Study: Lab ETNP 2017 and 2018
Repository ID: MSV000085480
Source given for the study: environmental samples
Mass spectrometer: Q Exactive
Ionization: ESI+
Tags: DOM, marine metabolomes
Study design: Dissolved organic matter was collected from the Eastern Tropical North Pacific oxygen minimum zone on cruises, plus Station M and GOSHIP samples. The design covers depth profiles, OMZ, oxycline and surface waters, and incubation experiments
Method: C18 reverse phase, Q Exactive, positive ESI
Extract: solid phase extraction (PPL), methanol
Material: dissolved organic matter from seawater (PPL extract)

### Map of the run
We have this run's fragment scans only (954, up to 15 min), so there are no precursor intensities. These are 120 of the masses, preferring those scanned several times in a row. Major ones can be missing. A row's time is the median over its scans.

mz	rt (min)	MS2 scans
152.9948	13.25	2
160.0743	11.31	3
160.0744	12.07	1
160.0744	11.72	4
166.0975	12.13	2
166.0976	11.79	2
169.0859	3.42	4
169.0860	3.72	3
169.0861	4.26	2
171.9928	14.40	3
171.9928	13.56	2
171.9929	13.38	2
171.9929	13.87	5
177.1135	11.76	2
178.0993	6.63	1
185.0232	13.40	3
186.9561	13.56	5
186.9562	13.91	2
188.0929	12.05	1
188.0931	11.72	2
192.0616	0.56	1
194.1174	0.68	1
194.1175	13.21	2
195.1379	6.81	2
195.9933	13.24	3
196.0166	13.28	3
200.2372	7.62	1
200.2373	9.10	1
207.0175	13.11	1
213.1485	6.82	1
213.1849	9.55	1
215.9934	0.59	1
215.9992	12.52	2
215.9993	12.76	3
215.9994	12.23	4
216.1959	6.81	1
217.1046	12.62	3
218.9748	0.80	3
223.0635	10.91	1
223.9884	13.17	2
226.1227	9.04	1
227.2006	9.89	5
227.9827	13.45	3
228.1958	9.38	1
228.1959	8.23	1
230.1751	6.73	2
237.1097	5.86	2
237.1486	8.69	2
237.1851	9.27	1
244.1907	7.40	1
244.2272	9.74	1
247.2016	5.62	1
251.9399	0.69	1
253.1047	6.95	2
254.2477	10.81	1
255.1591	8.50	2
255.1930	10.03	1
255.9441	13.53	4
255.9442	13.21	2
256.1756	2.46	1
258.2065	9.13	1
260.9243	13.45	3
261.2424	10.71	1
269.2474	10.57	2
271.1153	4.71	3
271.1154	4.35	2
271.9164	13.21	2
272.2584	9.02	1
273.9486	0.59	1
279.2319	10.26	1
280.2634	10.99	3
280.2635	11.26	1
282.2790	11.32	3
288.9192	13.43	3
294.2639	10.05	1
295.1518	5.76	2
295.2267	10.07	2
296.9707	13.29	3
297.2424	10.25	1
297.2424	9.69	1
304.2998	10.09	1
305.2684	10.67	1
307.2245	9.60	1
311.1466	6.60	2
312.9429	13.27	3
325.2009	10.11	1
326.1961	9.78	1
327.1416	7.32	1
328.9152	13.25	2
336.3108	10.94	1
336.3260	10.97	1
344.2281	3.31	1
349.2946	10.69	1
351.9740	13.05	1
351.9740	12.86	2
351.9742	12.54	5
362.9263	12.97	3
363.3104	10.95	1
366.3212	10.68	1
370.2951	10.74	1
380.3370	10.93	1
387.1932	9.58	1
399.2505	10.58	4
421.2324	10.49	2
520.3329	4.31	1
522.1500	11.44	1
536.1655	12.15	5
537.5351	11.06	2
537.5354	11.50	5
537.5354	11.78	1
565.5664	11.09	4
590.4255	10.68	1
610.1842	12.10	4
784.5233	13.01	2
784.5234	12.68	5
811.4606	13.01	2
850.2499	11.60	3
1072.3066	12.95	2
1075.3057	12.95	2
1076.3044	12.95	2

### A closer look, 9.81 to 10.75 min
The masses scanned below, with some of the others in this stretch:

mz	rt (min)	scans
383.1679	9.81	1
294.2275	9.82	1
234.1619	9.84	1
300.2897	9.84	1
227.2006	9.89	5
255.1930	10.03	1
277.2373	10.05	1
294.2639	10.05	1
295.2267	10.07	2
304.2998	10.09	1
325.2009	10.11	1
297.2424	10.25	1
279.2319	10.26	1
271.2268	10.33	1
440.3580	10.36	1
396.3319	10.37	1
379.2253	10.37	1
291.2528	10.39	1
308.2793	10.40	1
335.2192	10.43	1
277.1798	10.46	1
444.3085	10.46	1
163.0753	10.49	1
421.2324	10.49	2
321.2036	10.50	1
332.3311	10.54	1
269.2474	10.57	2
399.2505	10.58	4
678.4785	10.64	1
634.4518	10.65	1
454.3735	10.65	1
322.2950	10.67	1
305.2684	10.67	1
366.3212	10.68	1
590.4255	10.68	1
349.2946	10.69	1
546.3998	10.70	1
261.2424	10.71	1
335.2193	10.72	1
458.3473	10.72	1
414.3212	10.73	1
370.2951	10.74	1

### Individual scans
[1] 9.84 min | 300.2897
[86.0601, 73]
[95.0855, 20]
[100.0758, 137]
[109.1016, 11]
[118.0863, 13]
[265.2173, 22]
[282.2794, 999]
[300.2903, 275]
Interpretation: A weak lead: SPB 18:1;O2, C18H37NO2, [M+H]+.
Assigned peaks:
86.0601 C4H8NO+
100.0758 C5H10NO+
282.2794 C18H36NO+
300.2903 precursor

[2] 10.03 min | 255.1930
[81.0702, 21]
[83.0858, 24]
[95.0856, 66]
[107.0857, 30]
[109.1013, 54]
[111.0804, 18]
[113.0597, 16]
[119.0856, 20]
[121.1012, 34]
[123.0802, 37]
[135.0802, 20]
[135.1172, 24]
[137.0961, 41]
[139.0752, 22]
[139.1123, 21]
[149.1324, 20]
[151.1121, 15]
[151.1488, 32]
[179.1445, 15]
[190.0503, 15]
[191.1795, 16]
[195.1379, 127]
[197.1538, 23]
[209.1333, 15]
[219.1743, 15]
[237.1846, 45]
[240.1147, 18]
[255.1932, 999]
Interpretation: Composition C13H28NaO3+; not identified further. Another ion of the same compound would help confirm this.

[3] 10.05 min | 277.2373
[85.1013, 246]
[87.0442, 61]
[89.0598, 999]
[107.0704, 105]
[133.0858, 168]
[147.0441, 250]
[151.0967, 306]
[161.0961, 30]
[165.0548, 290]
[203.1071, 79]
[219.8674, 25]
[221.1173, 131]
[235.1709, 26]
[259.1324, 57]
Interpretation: Tentatively 2-[2-(2-nonoxyethoxy)ethoxy]ethanol, CCCCCCCCCOCCOCCOCCO (C15H32O4, [M+H]+). Likely class: Organooxygen compounds.
Assigned peaks:
85.1013 C6H13+
87.0442 C4H7O2+
107.0704 C4H11O3+
151.0967 C6H15O4+
Structure candidates for C15H32O4 [M+H]+, most likely first:
2-[2-(2-nonoxyethoxy)ethoxy]ethanol, CCCCCCCCCOCCOCCOCCO, p=0.62
not listed, p=0.38

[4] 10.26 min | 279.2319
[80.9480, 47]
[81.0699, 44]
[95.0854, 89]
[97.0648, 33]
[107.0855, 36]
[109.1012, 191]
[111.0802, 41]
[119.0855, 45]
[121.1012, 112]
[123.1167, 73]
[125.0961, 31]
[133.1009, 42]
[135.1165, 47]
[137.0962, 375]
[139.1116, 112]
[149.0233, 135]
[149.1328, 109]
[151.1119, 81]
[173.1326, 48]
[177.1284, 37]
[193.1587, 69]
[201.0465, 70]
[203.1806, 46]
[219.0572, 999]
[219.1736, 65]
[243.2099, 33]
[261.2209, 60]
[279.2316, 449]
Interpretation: Composition C18H31O2+; not identified further.

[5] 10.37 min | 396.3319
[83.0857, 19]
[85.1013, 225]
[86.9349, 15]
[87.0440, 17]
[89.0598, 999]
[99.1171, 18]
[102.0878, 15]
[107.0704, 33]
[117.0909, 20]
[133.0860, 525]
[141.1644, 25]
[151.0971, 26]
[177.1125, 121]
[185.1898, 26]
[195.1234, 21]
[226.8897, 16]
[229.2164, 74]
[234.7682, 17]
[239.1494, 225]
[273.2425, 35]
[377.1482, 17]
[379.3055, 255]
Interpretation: Tentatively 2-[2-[2-[2-(2-decoxyethoxy)ethoxy]ethoxy]ethoxy]ethanol, CCCCCCCCCCOCCOCCOCCOCCOCCO or a related isomer (C20H42O6, [M+NH4]+). Likely class: Organooxygen compounds.
Assigned peaks:
85.1013 C6H13+
89.0598 C4H9O2+
133.0860 C6H13O3+
177.1125 C8H17O4+
239.1494 C10H23O6+
379.3055 C20H43O6+

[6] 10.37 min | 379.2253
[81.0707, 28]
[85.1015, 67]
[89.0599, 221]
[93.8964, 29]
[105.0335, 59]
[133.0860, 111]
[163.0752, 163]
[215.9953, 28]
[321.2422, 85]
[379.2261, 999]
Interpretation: By mass alone: 133.0860 C6H13O3+, 89.0599 C4H9O2+, 85.1015 C6H13+. Commonly read as 133.0860 (polyethylene glycol unit), 89.0599 (polyethylene glycol unit), though other structures fit.

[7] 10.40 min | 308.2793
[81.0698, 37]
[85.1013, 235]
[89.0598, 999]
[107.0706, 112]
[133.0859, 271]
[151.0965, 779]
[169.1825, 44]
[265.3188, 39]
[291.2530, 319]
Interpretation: Tentatively 2-[2-(2-decoxyethoxy)ethoxy]ethanol, CCCCCCCCCCOCCOCCOCCO or a related isomer (C16H34O4, [M+NH4]+). Likely class: Organooxygen compounds.
Assigned peaks:
85.1013 C6H13+
107.0706 C4H11O3+
151.0965 C6H15O4+
291.2530 C16H35O4+

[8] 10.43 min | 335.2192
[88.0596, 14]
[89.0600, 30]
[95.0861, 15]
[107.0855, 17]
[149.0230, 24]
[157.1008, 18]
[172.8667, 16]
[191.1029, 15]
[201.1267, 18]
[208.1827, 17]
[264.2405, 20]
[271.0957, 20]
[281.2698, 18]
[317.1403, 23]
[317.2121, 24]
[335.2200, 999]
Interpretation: Composition C18H32NaO4+; not identified further. A better scan would help confirm this.

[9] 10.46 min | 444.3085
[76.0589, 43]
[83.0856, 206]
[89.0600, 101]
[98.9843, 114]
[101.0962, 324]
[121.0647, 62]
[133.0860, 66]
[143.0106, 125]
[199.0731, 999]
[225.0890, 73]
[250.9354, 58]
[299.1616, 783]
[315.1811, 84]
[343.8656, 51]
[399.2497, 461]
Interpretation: C20H47NO7P+; most likely C20H43O7P as [M+NH4]+. No structure assigned.
Assigned peaks:
83.0856 C6H11+
89.0600 C4H9O2+
98.9843 H4O4P+
101.0962 C6H13O+
121.0647 C8H9O+
133.0860 C6H13O3+
143.0106 C2H8O5P+
199.0731 C6H16O5P+
225.0890 C8H18O5P+
299.1616 C12H28O6P+
399.2497 C18H40O7P+
Structure candidates for C20H43O7P [M+NH4]+, most likely first:
CCCCCCOCCOP(=O)(OCCOCCCC)OCCOCCCC (in silico), p=0.10
not listed, p=0.90

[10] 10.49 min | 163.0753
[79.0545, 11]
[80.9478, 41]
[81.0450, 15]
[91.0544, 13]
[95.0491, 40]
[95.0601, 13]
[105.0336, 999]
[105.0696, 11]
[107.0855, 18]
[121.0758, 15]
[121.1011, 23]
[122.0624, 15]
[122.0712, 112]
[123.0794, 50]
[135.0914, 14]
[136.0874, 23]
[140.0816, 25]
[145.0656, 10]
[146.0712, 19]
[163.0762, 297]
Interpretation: C10H11O2+; most likely C10H10O2 as [M+H]+. No structure assigned.
Assigned peaks:
105.0336 C7H5O+
163.0762 precursor
Structure candidates for C10H10O2 [M+H]+, most likely first:
Allyl benzoate, C=CCOC(=O)c1ccccc1, p=0.32
Benzoylacetone, CC(=O)CC(=O)c1ccccc1, p=0.20
1-(7-methoxycyclohepta-1,3,4,6-tetraen-1-yl)ethanone, COC1=CC=C=CC=C1C(C)=O, p=0.15
not listed, p=0.33

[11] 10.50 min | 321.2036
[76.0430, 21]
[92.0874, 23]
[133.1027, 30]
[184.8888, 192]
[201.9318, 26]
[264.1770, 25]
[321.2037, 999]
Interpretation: Composition C17H30NaO4+; not identified further. Another ion of the same compound would help confirm this.

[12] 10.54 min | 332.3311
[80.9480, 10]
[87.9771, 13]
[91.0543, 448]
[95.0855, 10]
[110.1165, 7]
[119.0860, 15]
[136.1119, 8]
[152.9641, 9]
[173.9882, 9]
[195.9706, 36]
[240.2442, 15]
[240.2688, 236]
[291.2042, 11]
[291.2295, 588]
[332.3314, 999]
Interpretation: [M]+ of C23H42N: Benzyl-dimethyl-tetradecylammonium, CCCCCCCCCCCCCC[N+](C)(C)Cc1ccccc1, or an isomer much like it. Likely class: Benzene and substituted derivatives.
Assigned peaks:
91.0543 C7H7+
240.2688 C16H34N+
332.3314 precursor

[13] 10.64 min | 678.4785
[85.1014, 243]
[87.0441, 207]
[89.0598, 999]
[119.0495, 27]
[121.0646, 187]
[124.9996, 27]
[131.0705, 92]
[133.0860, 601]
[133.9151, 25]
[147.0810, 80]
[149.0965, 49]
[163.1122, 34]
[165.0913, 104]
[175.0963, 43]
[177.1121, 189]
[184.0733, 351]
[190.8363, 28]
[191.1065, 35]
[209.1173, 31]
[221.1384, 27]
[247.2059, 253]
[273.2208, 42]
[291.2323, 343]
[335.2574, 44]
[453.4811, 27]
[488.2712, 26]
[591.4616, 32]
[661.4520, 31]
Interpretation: By mass alone: 165.0913 C10H13O2+, 133.0860 C6H13O3+, 131.0705 C6H11O3+, 121.0646 C8H9O+, 89.0598 C4H9O2+, 87.0441 C4H7O2+, 85.1014 C6H13+. Commonly read as 133.0860 (polyethylene glycol unit), 89.0598 (polyethylene glycol unit), though other structures fit.

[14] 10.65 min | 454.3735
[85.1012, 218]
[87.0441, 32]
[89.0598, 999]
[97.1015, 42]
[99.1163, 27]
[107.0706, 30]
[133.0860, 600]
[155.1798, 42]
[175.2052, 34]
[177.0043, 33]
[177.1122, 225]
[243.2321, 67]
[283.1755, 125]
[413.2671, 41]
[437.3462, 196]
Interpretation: Tentatively CCCCCCCCCCCOCCOCCOCCOCCOCCOCCO or a related isomer (C23H48O7, [M+NH4]+). Likely class: Organooxygen compounds.
Assigned peaks:
85.1012 C6H13+
89.0598 C4H9O2+
97.1015 C7H13+
133.0860 C6H13O3+
155.1798 C11H23+
177.1122 C8H17O4+
243.2321 C15H31O2+
283.1755 C12H27O7+
437.3462 C23H49O7+

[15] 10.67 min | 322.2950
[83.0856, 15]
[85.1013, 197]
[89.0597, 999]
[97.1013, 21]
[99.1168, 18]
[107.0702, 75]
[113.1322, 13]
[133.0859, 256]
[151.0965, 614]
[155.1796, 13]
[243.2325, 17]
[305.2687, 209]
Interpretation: Tentatively 2-[2-(2-undecoxyethoxy)ethoxy]ethanol, CCCCCCCCCCCOCCOCCOCCO or a related isomer (C17H36O4, [M+NH4]+). Likely class: Organooxygen compounds.
Assigned peaks:
85.1013 C6H13+
107.0702 C4H11O3+
151.0965 C6H15O4+
305.2687 C17H37O4+

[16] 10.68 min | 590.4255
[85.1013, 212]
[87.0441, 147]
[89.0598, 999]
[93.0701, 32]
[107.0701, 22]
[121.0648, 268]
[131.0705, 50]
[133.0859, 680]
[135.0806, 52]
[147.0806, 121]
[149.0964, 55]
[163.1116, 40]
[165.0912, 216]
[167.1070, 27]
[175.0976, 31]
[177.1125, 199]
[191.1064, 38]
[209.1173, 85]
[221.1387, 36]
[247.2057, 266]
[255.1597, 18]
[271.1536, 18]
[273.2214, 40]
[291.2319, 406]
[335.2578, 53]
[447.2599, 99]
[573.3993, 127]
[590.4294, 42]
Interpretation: Tentatively CCCCCCCCCc1ccc(OCCOCCOCCOCCOCCOCCOCCOCCO)cc1 or a related isomer (C31H56O9, [M+NH4]+). Likely class: Phenol ethers.
Assigned peaks:
85.1013 C6H13+
87.0441 C4H7O2+
121.0648 C8H9O+
131.0705 C6H11O3+
135.0806 C9H11O+
147.0806 C10H11O+
149.0964 C10H13O+
165.0912 C10H13O2+
209.1173 C12H17O3+
247.2057 C17H27O+
273.2214 C19H29O+
291.2319 C19H31O2+
447.2599 C22H39O9+
573.3993 C31H57O9+
590.4294 precursor
Structure candidates for C31H56O9 [M+NH4]+, most likely first:
CCCCCCCCCc1ccc(OCCOCCOCCOCCOCCOCCOCCOCCO)cc1, p=0.30
CCCCCCC(C)(C)c1ccc(OCCOCCOCCOCCOCCOCCOCCOCCO)cc1, p=0.20
not listed, p=0.50

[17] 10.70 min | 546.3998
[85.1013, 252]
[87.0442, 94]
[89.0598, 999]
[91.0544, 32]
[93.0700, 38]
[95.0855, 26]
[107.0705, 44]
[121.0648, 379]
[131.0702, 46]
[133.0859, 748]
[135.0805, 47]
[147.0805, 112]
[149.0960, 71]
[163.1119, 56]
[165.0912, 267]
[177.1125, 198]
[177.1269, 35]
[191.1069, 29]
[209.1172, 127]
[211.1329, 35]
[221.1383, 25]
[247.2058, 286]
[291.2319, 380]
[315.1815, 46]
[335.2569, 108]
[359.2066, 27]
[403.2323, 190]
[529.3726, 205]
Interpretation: Tentatively CCCCCCCCCc1ccc(OCCOCCOCCOCCOCCOCCOCCO)cc1 or a related isomer (C29H52O8, [M+NH4]+). Likely class: Benzene and substituted derivatives.
Assigned peaks:
85.1013 C6H13+
87.0442 C4H7O2+
107.0705 C4H11O3+
121.0648 C8H9O+
131.0702 C6H11O3+
135.0805 C9H11O+
147.0805 C10H11O+
149.0960 C10H13O+
163.1119 C11H15O+
165.0912 C10H13O2+
209.1172 C12H17O3+
247.2058 C17H27O+
291.2319 C19H31O2+
403.2323 C20H35O8+
529.3726 C29H53O8+
Structure candidates for C29H52O8 [M+NH4]+, most likely first:
CCCCCCCCCc1ccc(OCCOCCOCCOCCOCCOCCOCCO)cc1, p=0.22
CCCCCCC(C)(C)c1ccc(OCCOCCOCCOCCOCCOCCOCCO)cc1, p=0.18
not listed, p=0.60

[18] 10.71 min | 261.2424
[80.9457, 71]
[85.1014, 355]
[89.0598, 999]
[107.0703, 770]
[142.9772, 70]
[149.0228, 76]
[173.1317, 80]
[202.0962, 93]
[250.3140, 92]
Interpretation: Likely 2-(2-undecoxyethoxy)ethanol, CCCCCCCCCCCOCCOCCO or a close isomer (C15H32O3, [M+H]+). Likely class: Organooxygen compounds.
Assigned peaks:
85.1014 C6H13+
107.0703 C4H11O3+

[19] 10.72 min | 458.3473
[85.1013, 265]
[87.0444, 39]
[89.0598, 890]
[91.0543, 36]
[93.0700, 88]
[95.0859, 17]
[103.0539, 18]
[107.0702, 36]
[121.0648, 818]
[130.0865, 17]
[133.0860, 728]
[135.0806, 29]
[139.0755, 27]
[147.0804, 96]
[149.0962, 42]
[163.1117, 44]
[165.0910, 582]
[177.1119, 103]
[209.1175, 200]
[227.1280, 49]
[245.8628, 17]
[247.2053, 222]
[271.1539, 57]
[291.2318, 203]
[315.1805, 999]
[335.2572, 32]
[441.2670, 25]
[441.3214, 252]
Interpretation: C25H48NO6+; most likely C25H44O6 as [M+NH4]+. No structure assigned. Likely class: Benzene and substituted derivatives.
Assigned peaks:
85.1013 C6H13+
93.0700 C7H9+
121.0648 C8H9O+
147.0804 C10H11O+
149.0962 C10H13O+
163.1117 C11H15O+
165.0910 C10H13O2+
209.1175 C12H17O3+
227.1280 C12H19O4+
247.2053 C17H27O+
271.1539 C14H23O5+
315.1805 C16H27O6+
441.3214 C25H45O6+
Structure candidates for C25H44O6 [M+NH4]+, most likely first:
CCCCCCC(C)(C)c1ccc(OCCOCCOCCOCCOCCO)cc1, p=0.28
CCCCCCCCCc1ccc(OCCOCCOCCOCCOCCO)cc1, p=0.14
not listed, p=0.58

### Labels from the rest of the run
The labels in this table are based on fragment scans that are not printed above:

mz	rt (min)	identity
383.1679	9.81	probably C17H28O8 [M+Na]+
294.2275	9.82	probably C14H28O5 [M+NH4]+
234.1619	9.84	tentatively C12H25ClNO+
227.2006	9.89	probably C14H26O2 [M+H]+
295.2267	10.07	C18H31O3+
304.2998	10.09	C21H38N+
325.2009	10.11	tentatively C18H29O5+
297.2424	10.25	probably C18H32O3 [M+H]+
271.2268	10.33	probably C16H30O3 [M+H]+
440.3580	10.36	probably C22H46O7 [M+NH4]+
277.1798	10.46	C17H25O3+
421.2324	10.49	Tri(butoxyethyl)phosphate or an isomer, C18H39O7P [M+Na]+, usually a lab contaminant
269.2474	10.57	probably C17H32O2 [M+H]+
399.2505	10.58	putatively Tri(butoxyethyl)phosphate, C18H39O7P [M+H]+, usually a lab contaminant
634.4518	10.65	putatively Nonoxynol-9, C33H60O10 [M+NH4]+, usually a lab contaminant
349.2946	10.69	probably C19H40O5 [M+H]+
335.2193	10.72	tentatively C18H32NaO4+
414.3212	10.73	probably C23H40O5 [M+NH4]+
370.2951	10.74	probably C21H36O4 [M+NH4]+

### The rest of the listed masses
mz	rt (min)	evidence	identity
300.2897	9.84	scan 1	tentatively SPB 18:1;O2, C18H37NO2 [M+H]+
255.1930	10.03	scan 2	probably C13H28NaO3+
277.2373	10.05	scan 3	tentatively 2-[2-(2-nonoxyethoxy)ethoxy]ethanol, C15H32O4 [M+H]+, usually a lab contaminant
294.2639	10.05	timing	probably [M+NH4]+ of the molecule that gives 277.2373 (tentatively 2-[2-(2-nonoxyethoxy)ethoxy]ethanol), usually a lab contaminant
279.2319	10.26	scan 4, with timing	probably [M+H-H2O]+ of the molecule that gives 297.2424 (C18H32O3)
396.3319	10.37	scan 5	tentatively 2-[2-[2-[2-(2-decoxyethoxy)ethoxy]ethoxy]ethoxy]ethanol or an isomer, C20H42O6 [M+NH4]+, usually a lab contaminant
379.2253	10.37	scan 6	no label
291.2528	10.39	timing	probably [M+H]+ of the molecule that gives 308.2793 (tentatively 2-[2-(2-decoxyethoxy)ethoxy]ethanol or an isomer), usually a lab contaminant
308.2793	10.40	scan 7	tentatively 2-[2-(2-decoxyethoxy)ethoxy]ethanol or an isomer, C16H34O4 [M+NH4]+, usually a lab contaminant
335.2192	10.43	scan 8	probably C18H32NaO4+
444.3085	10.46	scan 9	probably C20H43O7P [M+NH4]+
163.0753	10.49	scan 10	probably C10H10O2 [M+H]+
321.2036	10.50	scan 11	probably C17H30NaO4+
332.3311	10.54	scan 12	Benzyl-dimethyl-tetradecylammonium or an isomer, C23H42N [M]+, usually a lab contaminant
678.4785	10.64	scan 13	no label
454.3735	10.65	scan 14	tentatively CCCCCCCCCCCOCCOCCOCCOCCOCCOCCO or an isomer, C23H48O7 [M+NH4]+, usually a lab contaminant
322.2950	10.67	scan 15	tentatively 2-[2-(2-undecoxyethoxy)ethoxy]ethanol or an isomer, C17H36O4 [M+NH4]+, usually a lab contaminant
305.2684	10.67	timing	probably [M+H]+ of the molecule that gives 322.2950 (tentatively 2-[2-(2-undecoxyethoxy)ethoxy]ethanol or an isomer), usually a lab contaminant
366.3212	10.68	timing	probably [M+NH4]+ of the molecule that gives 349.2946 (C19H40O5)
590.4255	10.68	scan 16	tentatively CCCCCCCCCc1ccc(OCCOCCOCCOCCOCCOCCOCCOCCO)cc1 or an isomer, C31H56O9 [M+NH4]+, usually a lab contaminant
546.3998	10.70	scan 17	tentatively CCCCCCCCCc1ccc(OCCOCCOCCOCCOCCOCCOCCO)cc1 or an isomer, C29H52O8 [M+NH4]+, usually a lab contaminant
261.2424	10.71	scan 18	likely 2-(2-undecoxyethoxy)ethanol or an isomer, C15H32O3 [M+H]+, usually a lab contaminant
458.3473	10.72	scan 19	probably C25H44O6 [M+NH4]+

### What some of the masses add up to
- At 10.05 min, 2 masses probably come from one molecule, tentatively 2-[2-(2-nonoxyethoxy)ethoxy]ethanol (C15H32O4), usually a lab contaminant: 277.2373 [M+H]+ and 294.2639 [M+NH4]+.
- At 10.25 min, 2 masses probably come from one molecule, C18H32O3: 297.2424 [M+H]+ and 279.2319 [M+H-H2O]+.
- At 10.40 min, 2 masses probably come from one molecule, tentatively 2-[2-(2-decoxyethoxy)ethoxy]ethanol or an isomer (C16H34O4), usually a lab contaminant: 308.2793 [M+NH4]+ and 291.2528 [M+H]+.
- At 10.67 min, 2 masses probably come from one molecule, tentatively 2-[2-(2-undecoxyethoxy)ethoxy]ethanol or an isomer (C17H36O4), usually a lab contaminant: 322.2950 [M+NH4]+ and 305.2684 [M+H]+.
- At 10.69 min, 2 masses probably come from one molecule, C19H40O5: 349.2946 [M+H]+ and 366.3212 [M+NH4]+.